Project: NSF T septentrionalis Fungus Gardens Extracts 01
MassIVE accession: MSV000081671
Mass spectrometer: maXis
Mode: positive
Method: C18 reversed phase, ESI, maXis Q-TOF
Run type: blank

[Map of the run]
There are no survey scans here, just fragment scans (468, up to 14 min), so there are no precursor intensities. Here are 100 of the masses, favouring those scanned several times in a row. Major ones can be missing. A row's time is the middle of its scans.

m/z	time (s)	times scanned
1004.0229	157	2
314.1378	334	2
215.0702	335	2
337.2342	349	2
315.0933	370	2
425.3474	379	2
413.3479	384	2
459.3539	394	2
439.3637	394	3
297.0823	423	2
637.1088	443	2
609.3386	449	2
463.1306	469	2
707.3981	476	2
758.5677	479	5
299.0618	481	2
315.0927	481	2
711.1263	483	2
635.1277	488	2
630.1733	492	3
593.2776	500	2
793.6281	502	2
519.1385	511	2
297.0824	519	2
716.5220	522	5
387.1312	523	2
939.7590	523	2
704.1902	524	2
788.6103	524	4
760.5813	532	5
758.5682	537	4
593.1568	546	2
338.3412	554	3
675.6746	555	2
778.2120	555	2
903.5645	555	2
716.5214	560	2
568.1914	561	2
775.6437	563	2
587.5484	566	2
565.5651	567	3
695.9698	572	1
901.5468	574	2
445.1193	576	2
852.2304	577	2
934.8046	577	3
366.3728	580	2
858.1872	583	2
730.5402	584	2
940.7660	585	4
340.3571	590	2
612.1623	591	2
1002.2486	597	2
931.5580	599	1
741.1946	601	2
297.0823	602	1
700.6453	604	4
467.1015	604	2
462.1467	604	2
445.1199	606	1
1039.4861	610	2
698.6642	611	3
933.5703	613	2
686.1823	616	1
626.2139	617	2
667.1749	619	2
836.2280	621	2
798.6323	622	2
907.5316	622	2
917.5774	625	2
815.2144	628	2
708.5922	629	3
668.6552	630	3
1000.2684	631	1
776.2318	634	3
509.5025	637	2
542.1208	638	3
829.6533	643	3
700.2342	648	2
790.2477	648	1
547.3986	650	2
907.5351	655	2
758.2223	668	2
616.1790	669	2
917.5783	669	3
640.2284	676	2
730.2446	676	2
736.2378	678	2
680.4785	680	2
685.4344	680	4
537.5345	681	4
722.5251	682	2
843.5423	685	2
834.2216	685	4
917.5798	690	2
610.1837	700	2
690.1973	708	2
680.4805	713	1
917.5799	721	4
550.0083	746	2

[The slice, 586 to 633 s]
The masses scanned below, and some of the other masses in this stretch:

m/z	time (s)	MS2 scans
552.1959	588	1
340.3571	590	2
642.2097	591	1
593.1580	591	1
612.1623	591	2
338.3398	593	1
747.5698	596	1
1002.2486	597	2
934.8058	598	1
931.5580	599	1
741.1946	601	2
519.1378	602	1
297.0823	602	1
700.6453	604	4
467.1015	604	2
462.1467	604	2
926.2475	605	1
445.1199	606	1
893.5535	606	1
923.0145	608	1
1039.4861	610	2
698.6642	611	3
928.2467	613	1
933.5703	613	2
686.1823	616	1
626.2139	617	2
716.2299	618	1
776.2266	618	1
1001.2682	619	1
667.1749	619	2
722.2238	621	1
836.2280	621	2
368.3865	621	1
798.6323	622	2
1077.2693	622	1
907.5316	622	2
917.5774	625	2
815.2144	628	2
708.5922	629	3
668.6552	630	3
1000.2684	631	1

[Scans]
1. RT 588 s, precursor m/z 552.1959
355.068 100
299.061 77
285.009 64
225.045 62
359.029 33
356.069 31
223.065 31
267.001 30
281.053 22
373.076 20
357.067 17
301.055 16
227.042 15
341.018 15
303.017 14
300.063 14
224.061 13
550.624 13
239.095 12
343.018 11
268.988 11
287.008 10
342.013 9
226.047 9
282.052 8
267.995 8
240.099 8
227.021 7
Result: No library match. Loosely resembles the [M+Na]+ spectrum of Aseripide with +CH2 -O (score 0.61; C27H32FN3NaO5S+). No confident formula.

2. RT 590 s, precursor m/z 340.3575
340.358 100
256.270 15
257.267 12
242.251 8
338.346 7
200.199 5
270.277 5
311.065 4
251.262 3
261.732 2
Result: Tentative composition C22H46NO+. This scan alone may not settle the call.

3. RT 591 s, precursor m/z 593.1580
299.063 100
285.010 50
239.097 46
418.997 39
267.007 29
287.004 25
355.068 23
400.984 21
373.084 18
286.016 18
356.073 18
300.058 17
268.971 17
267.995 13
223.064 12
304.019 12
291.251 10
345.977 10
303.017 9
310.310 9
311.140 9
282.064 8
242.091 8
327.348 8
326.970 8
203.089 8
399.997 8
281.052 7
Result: Likely siloxane background ion. This scan alone may not settle the call. Confidence 0.93.

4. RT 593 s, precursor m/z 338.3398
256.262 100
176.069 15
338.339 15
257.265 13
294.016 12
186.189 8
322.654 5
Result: Tentative composition C22H44NO+. This scan alone may not settle the call.

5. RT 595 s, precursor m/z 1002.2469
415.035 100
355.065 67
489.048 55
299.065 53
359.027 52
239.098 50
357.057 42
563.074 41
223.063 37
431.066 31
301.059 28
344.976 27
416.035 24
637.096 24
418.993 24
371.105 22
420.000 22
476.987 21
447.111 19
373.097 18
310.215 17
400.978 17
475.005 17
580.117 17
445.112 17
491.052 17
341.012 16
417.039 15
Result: Likely siloxane background ion. This scan alone may not settle the call. Confidence 0.93.

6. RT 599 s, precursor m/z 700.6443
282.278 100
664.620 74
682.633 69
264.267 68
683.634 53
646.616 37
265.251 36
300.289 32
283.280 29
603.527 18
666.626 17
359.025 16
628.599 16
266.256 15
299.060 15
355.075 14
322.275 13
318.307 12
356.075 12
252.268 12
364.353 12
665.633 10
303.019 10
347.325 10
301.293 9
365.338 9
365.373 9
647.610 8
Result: Ion C42H86NO6+, likely [M+H]+ of C42H85NO6; structure open. Confidence 0.96.

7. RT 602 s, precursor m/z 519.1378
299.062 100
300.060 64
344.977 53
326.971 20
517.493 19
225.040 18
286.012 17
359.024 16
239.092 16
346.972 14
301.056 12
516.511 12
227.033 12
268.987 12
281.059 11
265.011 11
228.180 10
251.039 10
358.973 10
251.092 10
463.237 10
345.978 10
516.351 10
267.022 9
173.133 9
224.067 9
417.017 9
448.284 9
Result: Likely siloxane background ion. This scan alone may not settle the call. Confidence 0.93.

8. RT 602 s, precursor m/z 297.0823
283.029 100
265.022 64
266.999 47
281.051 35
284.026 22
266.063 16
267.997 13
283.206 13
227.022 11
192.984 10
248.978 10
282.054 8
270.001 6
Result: Likely siloxane background ion. This scan alone may not settle the call. Confidence 0.93.

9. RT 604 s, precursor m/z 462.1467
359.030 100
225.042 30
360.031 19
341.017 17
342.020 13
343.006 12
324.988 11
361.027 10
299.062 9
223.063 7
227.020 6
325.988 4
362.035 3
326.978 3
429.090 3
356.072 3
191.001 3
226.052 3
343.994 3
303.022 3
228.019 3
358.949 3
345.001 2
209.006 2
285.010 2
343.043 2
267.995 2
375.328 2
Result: Likely siloxane background ion. Confidence 0.95.

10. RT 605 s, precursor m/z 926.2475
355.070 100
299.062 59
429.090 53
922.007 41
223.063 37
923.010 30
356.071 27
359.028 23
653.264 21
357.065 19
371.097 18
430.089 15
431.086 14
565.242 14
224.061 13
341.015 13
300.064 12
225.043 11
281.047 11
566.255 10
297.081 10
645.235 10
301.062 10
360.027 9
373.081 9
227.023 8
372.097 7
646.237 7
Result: Likely siloxane background ion. Confidence 0.95.

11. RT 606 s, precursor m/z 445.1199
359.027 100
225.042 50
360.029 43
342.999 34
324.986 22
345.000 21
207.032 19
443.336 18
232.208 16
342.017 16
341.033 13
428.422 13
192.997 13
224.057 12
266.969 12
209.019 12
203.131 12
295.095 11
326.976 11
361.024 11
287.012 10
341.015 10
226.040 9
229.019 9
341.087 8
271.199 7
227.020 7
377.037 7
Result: Likely siloxane background ion. This scan alone may not settle the call. Confidence 0.93.

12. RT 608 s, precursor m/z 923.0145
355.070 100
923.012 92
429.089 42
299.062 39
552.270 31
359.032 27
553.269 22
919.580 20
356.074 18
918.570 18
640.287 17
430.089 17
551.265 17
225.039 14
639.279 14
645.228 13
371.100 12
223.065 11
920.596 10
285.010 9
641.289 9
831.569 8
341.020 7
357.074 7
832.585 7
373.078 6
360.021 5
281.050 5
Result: Likely siloxane background ion. Confidence 0.95.

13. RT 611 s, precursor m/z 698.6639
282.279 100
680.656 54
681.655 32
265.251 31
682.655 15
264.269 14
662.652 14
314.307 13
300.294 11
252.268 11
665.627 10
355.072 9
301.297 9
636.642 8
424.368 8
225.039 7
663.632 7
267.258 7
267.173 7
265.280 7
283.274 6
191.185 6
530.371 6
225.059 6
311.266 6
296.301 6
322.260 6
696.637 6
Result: Ion C43H88NO5+, likely [M+H]+ of C43H87NO5; structure open. Confidence 0.94.

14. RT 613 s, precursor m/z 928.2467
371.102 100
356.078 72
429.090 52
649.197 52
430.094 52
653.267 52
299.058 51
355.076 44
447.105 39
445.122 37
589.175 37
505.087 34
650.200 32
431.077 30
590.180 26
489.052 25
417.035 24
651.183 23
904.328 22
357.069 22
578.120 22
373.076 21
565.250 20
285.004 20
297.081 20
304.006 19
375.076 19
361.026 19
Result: Likely siloxane background ion. This scan alone may not settle the call. Confidence 0.93.

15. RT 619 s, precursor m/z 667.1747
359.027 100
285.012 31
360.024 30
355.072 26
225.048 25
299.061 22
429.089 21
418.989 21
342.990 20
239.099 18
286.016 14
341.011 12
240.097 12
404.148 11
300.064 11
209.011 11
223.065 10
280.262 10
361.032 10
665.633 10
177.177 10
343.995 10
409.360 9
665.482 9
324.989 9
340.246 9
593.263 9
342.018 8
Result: Likely siloxane background ion. This scan alone may not settle the call. Confidence 0.93.

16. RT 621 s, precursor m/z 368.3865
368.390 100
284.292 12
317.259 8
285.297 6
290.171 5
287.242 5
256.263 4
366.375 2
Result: Tentative composition C24H50NO+. This scan alone may not settle the call.

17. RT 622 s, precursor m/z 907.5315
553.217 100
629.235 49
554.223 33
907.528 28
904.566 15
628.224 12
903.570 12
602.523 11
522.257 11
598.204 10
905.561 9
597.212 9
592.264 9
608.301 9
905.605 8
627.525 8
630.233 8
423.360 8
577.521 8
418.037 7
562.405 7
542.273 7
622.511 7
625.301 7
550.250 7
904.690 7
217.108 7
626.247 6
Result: Ion C55H72N4NaO6+, likely [M+Na]+ of C55H72N4O6; structure open. This scan alone may not settle the call. Confidence 0.70.

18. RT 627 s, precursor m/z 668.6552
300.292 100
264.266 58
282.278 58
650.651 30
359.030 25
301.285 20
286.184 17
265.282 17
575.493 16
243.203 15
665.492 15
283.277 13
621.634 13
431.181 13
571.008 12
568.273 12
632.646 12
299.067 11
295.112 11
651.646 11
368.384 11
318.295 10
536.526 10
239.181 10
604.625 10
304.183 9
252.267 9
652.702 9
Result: Composition C42H86NO4+; not identified further.

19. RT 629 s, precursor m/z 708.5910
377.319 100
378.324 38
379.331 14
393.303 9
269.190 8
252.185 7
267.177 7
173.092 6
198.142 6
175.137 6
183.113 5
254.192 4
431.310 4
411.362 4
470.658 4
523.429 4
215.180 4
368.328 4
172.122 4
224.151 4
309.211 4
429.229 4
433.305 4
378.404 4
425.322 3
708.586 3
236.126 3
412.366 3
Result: Tentative composition C46H78NO4+. This scan alone may not settle the call. Confidence 0.77.

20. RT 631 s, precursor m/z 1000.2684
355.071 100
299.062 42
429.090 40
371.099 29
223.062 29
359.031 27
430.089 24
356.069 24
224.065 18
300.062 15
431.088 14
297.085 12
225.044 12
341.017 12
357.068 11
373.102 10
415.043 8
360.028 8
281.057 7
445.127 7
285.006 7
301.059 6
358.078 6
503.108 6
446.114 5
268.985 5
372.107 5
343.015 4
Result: Likely siloxane background ion. This scan alone may not settle the call. Confidence 0.93.

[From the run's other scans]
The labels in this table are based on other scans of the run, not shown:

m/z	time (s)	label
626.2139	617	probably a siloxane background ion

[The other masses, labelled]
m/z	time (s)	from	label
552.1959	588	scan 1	not assigned
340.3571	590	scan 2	tentatively C22H46NO+
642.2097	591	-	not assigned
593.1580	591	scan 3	probably a siloxane background ion
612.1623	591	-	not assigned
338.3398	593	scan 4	tentatively C22H44NO+
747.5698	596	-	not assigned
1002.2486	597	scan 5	probably a siloxane background ion
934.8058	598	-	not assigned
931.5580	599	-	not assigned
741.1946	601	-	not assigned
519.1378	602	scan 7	probably a siloxane background ion
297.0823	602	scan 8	probably a siloxane background ion
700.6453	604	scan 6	probably C42H85NO6 [M+H]+
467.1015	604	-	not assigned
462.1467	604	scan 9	probably a siloxane background ion
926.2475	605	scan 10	probably a siloxane background ion
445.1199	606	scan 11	probably a siloxane background ion
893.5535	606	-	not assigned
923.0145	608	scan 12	probably a siloxane background ion
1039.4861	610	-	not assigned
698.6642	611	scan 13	probably C43H87NO5 [M+H]+
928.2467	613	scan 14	probably a siloxane background ion
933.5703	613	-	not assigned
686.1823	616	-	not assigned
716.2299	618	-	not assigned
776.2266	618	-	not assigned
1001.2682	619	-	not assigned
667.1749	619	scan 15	probably a siloxane background ion
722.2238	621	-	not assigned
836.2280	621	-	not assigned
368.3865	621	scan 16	tentatively C24H50NO+
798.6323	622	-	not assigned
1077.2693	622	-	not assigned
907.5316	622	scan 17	probably C55H72N4O6 [M+Na]+
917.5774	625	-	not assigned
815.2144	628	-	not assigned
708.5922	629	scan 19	tentatively C46H78NO4+
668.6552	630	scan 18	probably C42H86NO4+
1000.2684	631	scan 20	probably a siloxane background ion